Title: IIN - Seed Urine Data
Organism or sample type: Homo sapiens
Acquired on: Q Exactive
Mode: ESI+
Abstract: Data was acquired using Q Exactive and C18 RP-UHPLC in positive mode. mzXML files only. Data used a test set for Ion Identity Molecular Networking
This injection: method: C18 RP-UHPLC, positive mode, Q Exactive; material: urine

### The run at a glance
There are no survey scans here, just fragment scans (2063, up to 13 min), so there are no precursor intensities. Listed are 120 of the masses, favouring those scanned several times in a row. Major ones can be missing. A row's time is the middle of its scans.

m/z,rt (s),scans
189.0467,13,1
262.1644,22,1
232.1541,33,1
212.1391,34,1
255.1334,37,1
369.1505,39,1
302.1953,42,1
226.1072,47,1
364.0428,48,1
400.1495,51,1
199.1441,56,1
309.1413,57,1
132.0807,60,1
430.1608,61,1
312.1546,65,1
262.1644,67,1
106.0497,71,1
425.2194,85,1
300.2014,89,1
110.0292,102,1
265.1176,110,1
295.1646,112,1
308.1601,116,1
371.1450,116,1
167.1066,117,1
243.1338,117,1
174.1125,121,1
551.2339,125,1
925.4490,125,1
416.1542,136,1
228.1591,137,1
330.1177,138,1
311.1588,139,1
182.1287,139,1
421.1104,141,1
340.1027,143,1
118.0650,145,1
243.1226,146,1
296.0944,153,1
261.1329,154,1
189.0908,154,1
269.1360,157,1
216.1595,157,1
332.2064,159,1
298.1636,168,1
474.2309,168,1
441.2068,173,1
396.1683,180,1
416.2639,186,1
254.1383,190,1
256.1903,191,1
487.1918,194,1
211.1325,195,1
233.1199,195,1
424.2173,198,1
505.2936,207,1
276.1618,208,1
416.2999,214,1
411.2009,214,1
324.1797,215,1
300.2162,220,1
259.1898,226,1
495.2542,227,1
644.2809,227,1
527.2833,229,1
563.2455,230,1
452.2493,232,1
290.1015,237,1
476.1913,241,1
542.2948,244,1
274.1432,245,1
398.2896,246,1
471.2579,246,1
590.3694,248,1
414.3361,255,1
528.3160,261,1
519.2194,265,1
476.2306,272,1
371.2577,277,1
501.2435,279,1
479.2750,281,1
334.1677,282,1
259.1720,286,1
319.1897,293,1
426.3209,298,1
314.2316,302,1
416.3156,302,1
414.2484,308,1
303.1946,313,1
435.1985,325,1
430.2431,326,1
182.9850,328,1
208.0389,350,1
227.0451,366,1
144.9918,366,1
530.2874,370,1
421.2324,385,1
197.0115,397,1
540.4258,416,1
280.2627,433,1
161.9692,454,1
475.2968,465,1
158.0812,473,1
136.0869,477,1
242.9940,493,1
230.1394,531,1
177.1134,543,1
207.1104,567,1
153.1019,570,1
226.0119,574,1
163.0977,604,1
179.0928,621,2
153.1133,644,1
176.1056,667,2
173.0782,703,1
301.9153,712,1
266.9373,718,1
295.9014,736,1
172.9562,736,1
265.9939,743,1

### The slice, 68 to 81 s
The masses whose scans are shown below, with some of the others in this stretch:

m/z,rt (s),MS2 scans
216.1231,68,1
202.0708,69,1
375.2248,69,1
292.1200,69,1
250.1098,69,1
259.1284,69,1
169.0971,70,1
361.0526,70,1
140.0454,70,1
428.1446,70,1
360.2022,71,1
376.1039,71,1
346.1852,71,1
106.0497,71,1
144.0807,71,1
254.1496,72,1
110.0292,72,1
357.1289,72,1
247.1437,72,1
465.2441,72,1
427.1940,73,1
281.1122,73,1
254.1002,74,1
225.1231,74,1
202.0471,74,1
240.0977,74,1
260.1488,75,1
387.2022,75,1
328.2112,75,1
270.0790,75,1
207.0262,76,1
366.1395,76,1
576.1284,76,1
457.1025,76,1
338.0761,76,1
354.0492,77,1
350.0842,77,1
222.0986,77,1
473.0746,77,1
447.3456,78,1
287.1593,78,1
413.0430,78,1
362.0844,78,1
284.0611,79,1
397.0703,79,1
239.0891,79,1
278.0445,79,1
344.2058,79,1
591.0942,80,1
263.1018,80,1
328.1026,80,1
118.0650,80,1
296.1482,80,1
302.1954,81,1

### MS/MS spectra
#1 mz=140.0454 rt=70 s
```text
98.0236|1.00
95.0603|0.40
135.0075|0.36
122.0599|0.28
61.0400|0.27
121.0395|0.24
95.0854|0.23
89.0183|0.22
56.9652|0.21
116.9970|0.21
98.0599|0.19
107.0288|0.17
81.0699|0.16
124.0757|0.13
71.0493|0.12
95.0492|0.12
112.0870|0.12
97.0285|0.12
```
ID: Best ion formula, uncertain: C5H6N3O2+. This ion alone may not settle the call. Some main peaks are unassigned, so the spectrum may be mixed.

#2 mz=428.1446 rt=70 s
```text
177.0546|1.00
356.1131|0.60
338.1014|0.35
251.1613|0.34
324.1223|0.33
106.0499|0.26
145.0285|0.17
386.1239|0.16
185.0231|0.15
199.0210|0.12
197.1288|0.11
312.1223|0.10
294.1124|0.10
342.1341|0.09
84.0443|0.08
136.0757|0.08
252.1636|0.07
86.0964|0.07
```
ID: Low-mass fragments fit 136.0757 C8H10NO+, 106.0499 C3H8NO3+, 86.0964 C5H12N+, 84.0443 C4H6NO+.

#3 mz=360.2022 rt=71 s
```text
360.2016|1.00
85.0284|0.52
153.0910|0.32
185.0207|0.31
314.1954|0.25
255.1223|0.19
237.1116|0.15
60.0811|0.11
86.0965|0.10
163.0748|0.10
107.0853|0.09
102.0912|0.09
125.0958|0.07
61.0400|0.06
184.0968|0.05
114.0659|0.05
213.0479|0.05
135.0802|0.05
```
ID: Tentatively the lipid CAR 10:2;O3 (C17H29NO7, [M+H]+). Estimated probability 0.55.
Assigned peaks: 60.0811 C3H10N+ | 85.0284 C4H5O2+ | 86.0965 C5H12N+ | 102.0912 C5H12NO+ | 107.0853 C8H11+ | 125.0958 C8H13O+ | 135.0802 C9H11O+ | 153.0910 C9H13O2+ | 163.0748 C10H11O2+ | 184.0968 C9H14NO3+ | 255.1223 C13H19O5+ | 314.1954 C16H28NO5+ (loss of CH2O2) | 360.2016 C17H30NO7+ precursor

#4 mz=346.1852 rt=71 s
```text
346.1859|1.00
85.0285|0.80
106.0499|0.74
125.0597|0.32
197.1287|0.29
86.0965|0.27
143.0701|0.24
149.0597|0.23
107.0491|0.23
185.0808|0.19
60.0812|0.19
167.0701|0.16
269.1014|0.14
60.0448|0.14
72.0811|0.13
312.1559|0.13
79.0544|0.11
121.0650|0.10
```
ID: Best ion formula, uncertain: C16H28NO7+. Estimated probability 0.58.
Assigned peaks: 60.0448 C2H6NO+ | 60.0812 C3H10N+ | 72.0811 C4H10N+ | 79.0544 C6H7+ | 85.0285 C4H5O2+ | 86.0965 C5H12N+ | 106.0499 C3H8NO3+ | 107.0491 C7H7O+ | 121.0650 C8H9O+ | 125.0597 C7H9O2+ | 143.0701 C7H11O3+ | 149.0597 C9H9O2+ | 167.0701 C9H11O3+ | 185.0808 C9H13O4+ | 269.1014 C13H17O6+ | 312.1559 C16H24O6+• | 346.1859 C16H28NO7+ precursor

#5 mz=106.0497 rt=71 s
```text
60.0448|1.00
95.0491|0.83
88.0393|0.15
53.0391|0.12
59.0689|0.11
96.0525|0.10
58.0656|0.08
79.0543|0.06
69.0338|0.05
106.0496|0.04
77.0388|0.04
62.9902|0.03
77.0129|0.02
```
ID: The ion is C3H8NO3+. Possibly formed in the source.

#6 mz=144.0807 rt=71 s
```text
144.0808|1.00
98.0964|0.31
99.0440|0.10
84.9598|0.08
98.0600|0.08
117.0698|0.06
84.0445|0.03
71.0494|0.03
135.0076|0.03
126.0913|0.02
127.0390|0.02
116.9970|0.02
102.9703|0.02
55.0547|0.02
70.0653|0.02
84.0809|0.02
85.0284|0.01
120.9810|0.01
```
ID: Best ion formula, uncertain: C10H10N+.

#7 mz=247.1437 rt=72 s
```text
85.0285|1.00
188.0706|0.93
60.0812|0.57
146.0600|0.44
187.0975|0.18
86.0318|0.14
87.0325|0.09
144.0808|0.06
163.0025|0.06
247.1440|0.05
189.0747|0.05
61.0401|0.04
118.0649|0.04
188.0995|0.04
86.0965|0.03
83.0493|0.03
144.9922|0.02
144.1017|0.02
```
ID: Likely Hypaphorine, C[N+](C)(C)C(Cc1c[nH]c2ccccc12)C(=O)O (C14H19N2O2, [M]+). Estimated probability 0.86.
Assigned peaks: 60.0812 C3H10N+ protonated trimethylamine | 85.0285 C4H5O2+ | 144.0808 C10H10N+ | 146.0600 C9H8NO+ | 188.0706 C11H10NO2+ (loss of C3H9N) | 247.1440 C14H19N2O2+ precursor
Possible structures for C14H19N2O2 [M]+ (probability): Hypaphorine, C[N+](C)(C)C(Cc1c[nH]c2ccccc12)C(=O)O: 0.86 | none of these: 0.14

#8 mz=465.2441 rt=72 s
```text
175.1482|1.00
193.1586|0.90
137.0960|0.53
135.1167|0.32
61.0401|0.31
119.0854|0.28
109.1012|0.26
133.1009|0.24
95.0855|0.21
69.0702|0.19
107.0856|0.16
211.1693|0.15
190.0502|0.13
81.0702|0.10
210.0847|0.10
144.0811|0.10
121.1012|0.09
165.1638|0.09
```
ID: Candidate ion formulas, none certain: C20H37N2O10+, score 0.60. Under C20H37N2O10+: assigned product ions: 211.1693 C13H23O2+, 193.1586 C13H21O+, 190.0502 C10H8NO3+, 175.1482 C13H19+, 165.1638 C12H21+, 144.0811 C10H10N+, 137.0960 C9H13O+, 135.1167 C10H15+, 133.1009 C10H13+, 121.1012 C9H13+, 119.0854 C9H11+, 109.1012 C8H13+, 107.0856 C8H11+, 95.0855 C7H11+, 81.0702 C6H9+, 69.0702 C5H9+.

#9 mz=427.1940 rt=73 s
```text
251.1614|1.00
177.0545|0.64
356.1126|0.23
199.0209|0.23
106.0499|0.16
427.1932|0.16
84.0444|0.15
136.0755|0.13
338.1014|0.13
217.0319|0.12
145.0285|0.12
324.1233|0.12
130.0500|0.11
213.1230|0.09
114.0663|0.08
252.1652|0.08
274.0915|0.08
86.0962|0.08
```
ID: Best ion formula, uncertain: C19H32NaO9+. This ion alone may not settle the call. Estimated probability 0.71.
Assigned peaks: 145.0285 C9H5O2+ | 177.0545 C10H9O3+ | 199.0209 C6H8NaO6+ | 217.0319 C6H10NaO7+ | 251.1614 C13H24NaO3+ | 427.1932 C19H32NaO9+ precursor

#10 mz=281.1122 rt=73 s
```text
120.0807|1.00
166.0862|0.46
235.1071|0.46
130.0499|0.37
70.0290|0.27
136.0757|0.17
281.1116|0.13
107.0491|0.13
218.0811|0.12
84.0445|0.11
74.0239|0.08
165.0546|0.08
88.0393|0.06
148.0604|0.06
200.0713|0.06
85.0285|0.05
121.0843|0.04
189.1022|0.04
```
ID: Tentatively beta-aspartyl-phenylalanine, NC(CC(=O)NC(Cc1ccccc1)C(=O)O)C(=O)O (C13H16N2O5, [M+H]+). Estimated probability 0.58.
Assigned peaks: 70.0290 C3H4NO+ | 74.0239 C2H4NO2+ | 84.0445 C4H6NO+ | 85.0285 C4H5O2+ | 88.0393 C3H6NO2+ | 107.0491 C7H7O+ | 120.0807 C8H10N+ | 130.0499 C5H8NO3+ | 136.0757 C8H10NO+ | 148.0604 C5H10NO4+ | 165.0546 C9H9O3+ | 166.0862 C9H12NO2+ | 189.1022 C11H13N2O+ (loss of C2H4O4) | 200.0713 C12H10NO2+ | 218.0811 C12H12NO3+ (loss of CH5NO2) | 235.1071 C12H15N2O3+ (loss of CH2O2) | 281.1116 C13H17N2O5+ precursor
Possible structures for C13H16N2O5 [M+H]+ (probability): beta-aspartyl-phenylalanine, NC(CC(=O)NC(Cc1ccccc1)C(=O)O)C(=O)O: 0.58 | Asp-Phe, NC(CC(=O)O)C(=O)NC(Cc1ccccc1)C(=O)O: 0.05 | none of these: 0.37

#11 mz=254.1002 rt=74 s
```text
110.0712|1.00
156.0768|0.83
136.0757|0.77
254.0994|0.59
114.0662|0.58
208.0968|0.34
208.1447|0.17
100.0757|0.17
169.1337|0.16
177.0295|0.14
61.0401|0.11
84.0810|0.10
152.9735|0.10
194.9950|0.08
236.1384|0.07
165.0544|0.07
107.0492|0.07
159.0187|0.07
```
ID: Best ion formula, uncertain: C10H17NNaO5+. This ion alone may not settle the call.

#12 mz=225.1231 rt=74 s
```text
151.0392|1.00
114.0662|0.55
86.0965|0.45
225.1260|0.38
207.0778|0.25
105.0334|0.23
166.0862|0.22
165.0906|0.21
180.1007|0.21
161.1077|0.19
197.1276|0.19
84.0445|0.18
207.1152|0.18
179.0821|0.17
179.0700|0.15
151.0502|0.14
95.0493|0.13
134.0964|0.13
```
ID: C11H17N2O3+; most likely C11H16N2O3 as [M+H]+. No structure assigned. Estimated probability 0.72.
Assigned peaks: 84.0445 C4H6NO+ | 86.0965 C5H12N+ | 95.0493 C6H7O+ | 105.0334 C7H5O+ | 134.0964 C9H12N+ (loss of C2H5NO3) | 151.0392 C8H7O3+ (loss of C3H10N2) | 151.0502 C7H7N2O2+ (loss of C4H10O) | 161.1077 C10H13N2+ (loss of CH2O2 + H2O) | 165.0906 C10H13O2+ (loss of CH4N2O) | 166.0862 C9H12NO2+ (loss of C2H5NO) | 179.0700 C10H11O3+ (loss of CH6N2) | 179.0821 C9H11N2O2+ (loss of C2H6O) | 197.1276 C10H17N2O2+ (loss of CO)
Possible structures for C11H16N2O3 [M+H]+ (probability): Butalbital, C=CCC1(CC(C)C)C(=O)NC(=O)NC1=O: 0.12 | Vinbarbital, CCC=C(C)C1(CC)C(=O)NC(=O)NC1=O: 0.09 | Talbutal, C=CCC1(C(C)CC)C(=O)NC(=O)NC1=O: 0.03 | none of these: 0.76

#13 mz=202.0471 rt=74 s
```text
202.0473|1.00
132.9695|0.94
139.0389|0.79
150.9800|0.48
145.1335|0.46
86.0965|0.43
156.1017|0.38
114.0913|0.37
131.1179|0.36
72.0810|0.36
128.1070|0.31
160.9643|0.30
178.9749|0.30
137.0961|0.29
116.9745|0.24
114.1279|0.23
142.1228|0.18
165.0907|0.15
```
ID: Best ion formula, uncertain: C9H9NNaO3+. This ion alone may not settle the call. Some main peaks are unassigned, so the spectrum may be mixed.

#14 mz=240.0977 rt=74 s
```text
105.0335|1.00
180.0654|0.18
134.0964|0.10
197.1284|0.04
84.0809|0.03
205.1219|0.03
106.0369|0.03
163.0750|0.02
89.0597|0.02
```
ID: The ion is C10H14N3O4+. This scan alone may not settle the call. Estimated probability 0.96.
Assigned peaks: 105.0335 C7H5O+ | 134.0964 C9H12N+ | 180.0654 C9H10NO3+ (loss of CH4N2O)

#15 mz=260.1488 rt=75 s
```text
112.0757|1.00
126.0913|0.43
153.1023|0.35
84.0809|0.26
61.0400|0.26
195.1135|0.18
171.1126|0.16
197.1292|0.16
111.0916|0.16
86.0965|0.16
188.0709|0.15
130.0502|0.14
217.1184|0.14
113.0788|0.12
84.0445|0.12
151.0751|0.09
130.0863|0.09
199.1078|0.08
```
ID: C12H22NO5+; most likely C12H21NO5 as [M+H]+. No structure assigned. Estimated probability 0.77.
Assigned peaks: 84.0445 C4H6NO+ | 84.0809 C5H10N+ | 86.0965 C5H12N+ | 112.0757 C6H10NO+ | 126.0913 C7H12NO+ | 130.0502 C5H8NO3+ | 130.0863 C6H12NO2+ | 151.0751 C9H11O2+

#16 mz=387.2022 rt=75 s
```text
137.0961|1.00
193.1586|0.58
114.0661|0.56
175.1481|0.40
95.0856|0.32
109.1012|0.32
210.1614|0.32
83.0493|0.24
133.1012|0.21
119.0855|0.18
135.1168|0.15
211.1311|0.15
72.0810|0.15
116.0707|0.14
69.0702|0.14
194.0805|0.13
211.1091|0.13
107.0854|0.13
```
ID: Candidate ion formulas, none certain: C20H27N4O4+, score 0.57. The first would be C20H26N4O4 as [M+H]+. Under C20H27N4O4+: fragment formulas: 194.0805 C10H12NO3+, 193.1586 C13H21O+, 175.1481 C13H19+, 137.0961 C9H13O+, 135.1168 C10H15+, 133.1012 C10H13+, 119.0855 C9H11+, 114.0661 C4H8N3O+, 109.1012 C8H13+, 107.0854 C8H11+, 95.0856 C7H11+, 83.0493 C5H7O+, 72.0810 C4H10N+, 69.0702 C5H9+.

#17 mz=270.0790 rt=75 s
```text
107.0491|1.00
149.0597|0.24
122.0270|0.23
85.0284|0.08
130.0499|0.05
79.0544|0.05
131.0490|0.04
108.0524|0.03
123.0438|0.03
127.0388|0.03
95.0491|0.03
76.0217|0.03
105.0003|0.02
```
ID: C12H16NO4S+; most likely C12H15NO4S as [M+H]+. No structure assigned. Estimated probability 0.98. Likely class: Carboxylic acids and derivatives.
Assigned peaks: 79.0544 C6H7+ | 85.0284 C4H5O2+ | 107.0491 C7H7O+ | 122.0270 C3H8NO2S+ | 130.0499 C5H8NO3+ | 131.0490 C9H7O+ | 149.0597 C9H9O2+
Possible structures for C12H15NO4S [M+H]+ (probability): NC(CSC(CC(=O)O)c1ccccc1)C(=O)O (in silico): 0.21 | none of these: 0.79

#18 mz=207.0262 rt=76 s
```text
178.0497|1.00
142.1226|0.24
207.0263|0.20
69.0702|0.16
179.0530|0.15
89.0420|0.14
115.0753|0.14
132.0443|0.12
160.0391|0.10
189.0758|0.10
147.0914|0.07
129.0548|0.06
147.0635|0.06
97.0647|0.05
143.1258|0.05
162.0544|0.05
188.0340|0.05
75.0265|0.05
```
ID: Best ion formula, uncertain: C8H8NaO5+. This ion alone may not settle the call. Some main peaks are unassigned, so the spectrum may be mixed.

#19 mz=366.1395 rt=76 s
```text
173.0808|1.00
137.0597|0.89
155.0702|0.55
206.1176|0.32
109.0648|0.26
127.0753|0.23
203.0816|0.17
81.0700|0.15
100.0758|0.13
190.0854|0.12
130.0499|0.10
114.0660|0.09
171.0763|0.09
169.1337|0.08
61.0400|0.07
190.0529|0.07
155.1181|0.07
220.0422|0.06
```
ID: Best ion formula, uncertain: C14H24NO10+. Estimated probability 0.77.
Assigned peaks: 81.0700 C6H9+ | 109.0648 C7H9O+ | 127.0753 C7H11O2+ | 137.0597 C8H9O2+ | 155.0702 C8H11O3+ | 173.0808 C8H13O4+ | 190.0854 C11H12NO2+ | 206.1176 C12H16NO2+

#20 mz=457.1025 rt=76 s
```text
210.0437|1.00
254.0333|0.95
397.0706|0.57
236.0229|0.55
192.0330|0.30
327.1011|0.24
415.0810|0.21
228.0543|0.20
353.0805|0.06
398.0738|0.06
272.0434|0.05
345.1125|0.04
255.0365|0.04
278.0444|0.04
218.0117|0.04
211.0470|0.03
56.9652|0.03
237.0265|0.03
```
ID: Candidate ion formulas, none certain: C17H21N4O9S+, score 0.11.

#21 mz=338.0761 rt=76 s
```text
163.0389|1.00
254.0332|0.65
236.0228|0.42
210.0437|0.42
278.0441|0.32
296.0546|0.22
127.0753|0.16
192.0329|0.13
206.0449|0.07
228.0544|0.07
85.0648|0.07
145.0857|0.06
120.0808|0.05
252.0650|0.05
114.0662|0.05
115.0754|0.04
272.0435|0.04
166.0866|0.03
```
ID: Low-mass fragments fit 145.0857 C7H13O3+, 127.0753 C7H11O2+, 120.0808 C8H10N+, 85.0648 C5H9O+.

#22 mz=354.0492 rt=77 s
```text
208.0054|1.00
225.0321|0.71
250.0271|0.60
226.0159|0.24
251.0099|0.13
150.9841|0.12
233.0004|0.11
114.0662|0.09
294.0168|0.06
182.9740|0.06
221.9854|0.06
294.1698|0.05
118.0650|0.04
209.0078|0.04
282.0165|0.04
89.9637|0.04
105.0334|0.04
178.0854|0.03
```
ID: Candidate ion formulas, none certain: C12H12N5O6S+, score 0.08. Low-mass fragments fit 114.0662 C4H8N3O+.

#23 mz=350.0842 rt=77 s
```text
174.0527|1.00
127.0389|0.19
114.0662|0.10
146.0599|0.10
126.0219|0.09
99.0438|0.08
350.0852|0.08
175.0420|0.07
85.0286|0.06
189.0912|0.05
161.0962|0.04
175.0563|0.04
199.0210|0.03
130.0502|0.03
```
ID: Tentatively Acetaminophen glucuronide, CC(=O)Nc1ccc(OC2OC(C(=O)O)C(O)C(O)C2O)cc1 or a related isomer (C14H17NO8, [M+Na]+). Estimated probability 0.55.
Assigned peaks: 85.0286 C4H5O2+ | 99.0438 C5H7O2+ | 127.0389 C6H7O3+ | 146.0599 C9H8NO+ | 161.0962 C11H13O+ | 174.0527 C8H9NNaO2+ | 189.0912 C12H13O2+ | 350.0852 C14H17NNaO8+ precursor

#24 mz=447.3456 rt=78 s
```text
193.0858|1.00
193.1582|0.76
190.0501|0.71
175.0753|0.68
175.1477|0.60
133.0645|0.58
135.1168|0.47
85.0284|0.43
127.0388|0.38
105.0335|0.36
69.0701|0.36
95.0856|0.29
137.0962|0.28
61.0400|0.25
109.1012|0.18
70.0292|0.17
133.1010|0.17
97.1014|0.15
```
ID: Low-mass fragments fit 137.0962 C9H13O+, 135.1168 C10H15+, 133.1010 C10H13+, 127.0388 C6H7O3+, 109.1012 C8H13+, 97.1014 C7H13+, 95.0856 C7H11+, 85.0284 C4H5O2+, 70.0292 C3H4NO+, 69.0701 C5H9+.

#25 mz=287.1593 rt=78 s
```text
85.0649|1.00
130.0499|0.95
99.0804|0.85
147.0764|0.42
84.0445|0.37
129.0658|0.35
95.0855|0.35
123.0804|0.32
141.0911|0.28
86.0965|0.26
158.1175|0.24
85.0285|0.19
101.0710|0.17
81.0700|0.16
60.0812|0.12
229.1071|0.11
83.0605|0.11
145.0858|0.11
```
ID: C13H23N2O5+; most likely C13H22N2O5 as [M+H]+. No structure assigned. Estimated probability 0.80. Likely class: Carboxylic acids and derivatives.
Assigned peaks: 60.0812 C3H10N+ | 81.0700 C6H9+ | 83.0605 C4H7N2+ | 84.0445 C4H6NO+ | 85.0285 C4H5O2+ | 85.0649 C5H9O+ | 86.0965 C5H12N+ | 95.0855 C7H11+ | 99.0804 C6H11O+ | 101.0710 C4H9N2O+ | 123.0804 C8H11O+ | 129.0658 C5H9N2O2+ | 130.0499 C5H8NO3+ | 141.0911 C8H13O2+ | 145.0858 C7H13O3+ | 147.0764 C5H11N2O3+ | 158.1175 C8H16NO2+ | 229.1071 C11H17O5+ (loss of C2H6N2)

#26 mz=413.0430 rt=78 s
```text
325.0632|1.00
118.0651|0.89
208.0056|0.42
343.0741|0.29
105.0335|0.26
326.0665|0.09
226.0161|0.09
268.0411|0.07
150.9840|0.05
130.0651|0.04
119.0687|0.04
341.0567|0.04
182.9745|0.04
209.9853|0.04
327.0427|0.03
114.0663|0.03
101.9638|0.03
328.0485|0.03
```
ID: Reads as iron adduct ion (FeC18H17N2O6+). Estimated probability 0.65.

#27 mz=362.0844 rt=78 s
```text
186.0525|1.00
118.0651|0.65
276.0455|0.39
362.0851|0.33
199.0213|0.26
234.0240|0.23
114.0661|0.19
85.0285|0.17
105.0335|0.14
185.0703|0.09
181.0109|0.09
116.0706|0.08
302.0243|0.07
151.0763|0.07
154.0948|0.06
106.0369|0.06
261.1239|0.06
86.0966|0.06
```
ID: C15H17NNaO8+; most likely C15H17NO8 as [M+Na]+. No structure assigned. Estimated probability 0.76.
Assigned peaks: 85.0285 C4H5O2+ | 86.0966 C5H12N+ | 105.0335 C7H5O+ | 116.0706 C5H10NO2+ | 118.0651 C8H8N+ | 181.0109 C6H6NaO5+ | 186.0525 C9H9NNaO2+ | 199.0213 C6H8NaO6+ | 234.0240 C7H8NO8+ | 362.0851 C15H17NNaO8+ precursor

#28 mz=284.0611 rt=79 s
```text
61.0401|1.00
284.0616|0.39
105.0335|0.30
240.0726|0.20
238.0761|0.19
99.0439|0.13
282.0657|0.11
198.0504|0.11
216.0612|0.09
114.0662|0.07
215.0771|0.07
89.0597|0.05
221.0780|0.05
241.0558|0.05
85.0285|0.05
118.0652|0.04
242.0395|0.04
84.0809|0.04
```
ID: Losses from the precursor: CO2 to 240.0726. Low-mass fragments fit 114.0662 C4H8N3O+.

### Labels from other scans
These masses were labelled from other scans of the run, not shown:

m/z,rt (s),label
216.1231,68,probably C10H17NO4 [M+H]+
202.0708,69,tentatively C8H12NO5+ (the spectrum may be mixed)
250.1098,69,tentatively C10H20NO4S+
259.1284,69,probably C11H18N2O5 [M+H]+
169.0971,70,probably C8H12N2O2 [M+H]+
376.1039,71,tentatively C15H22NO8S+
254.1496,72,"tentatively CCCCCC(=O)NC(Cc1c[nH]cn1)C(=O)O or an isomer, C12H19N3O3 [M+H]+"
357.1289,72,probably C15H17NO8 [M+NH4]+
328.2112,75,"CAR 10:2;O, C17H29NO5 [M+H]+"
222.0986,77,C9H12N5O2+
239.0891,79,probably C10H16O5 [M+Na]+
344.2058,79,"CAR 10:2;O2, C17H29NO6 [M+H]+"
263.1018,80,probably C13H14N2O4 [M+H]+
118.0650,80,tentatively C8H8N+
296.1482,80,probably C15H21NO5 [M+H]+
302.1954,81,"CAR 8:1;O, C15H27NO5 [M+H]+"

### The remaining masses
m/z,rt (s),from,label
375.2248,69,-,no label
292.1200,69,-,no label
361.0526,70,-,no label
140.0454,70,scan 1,tentatively C5H6N3O2+ (the spectrum may be mixed)
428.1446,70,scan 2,no label
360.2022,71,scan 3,"tentatively CAR 10:2;O3, C17H29NO7 [M+H]+"
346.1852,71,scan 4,tentatively C16H28NO7+
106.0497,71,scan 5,probably C3H8NO3+
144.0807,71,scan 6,tentatively C10H10N+
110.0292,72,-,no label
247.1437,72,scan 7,"likely Hypaphorine, C14H19N2O2 [M]+"
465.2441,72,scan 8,no label
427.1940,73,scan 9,tentatively C19H32NaO9+
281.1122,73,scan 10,"tentatively beta-aspartyl-phenylalanine, C13H16N2O5 [M+H]+"
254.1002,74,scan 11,tentatively C10H17NNaO5+
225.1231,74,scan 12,probably C11H16N2O3 [M+H]+
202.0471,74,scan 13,tentatively C9H9NNaO3+ (the spectrum may be mixed)
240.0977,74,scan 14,probably C10H14N3O4+
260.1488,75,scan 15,probably C12H21NO5 [M+H]+
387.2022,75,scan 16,no label
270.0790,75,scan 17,probably C12H15NO4S [M+H]+
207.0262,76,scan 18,tentatively C8H8NaO5+ (the spectrum may be mixed)
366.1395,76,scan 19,tentatively C14H24NO10+
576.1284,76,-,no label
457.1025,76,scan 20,no label
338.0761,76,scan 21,no label
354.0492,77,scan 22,no label
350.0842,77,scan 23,"tentatively Acetaminophen glucuronide or an isomer, C14H17NO8 [M+Na]+"
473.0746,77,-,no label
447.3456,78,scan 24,no label
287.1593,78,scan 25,probably C13H22N2O5 [M+H]+
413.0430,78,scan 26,probably an iron adduct ion
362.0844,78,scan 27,probably C15H17NO8 [M+Na]+
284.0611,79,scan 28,no label
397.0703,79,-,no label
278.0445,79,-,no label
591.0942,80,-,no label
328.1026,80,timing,probably [M+H]+ of the molecule that gives 350.0842 (tentatively Acetaminophen glucuronide or an isomer)

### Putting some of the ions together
- At 77 s, 2 masses probably come from one molecule, tentatively Acetaminophen glucuronide or an isomer (C14H17NO8): 350.0842 [M+Na]+ and 328.1026 [M+H]+.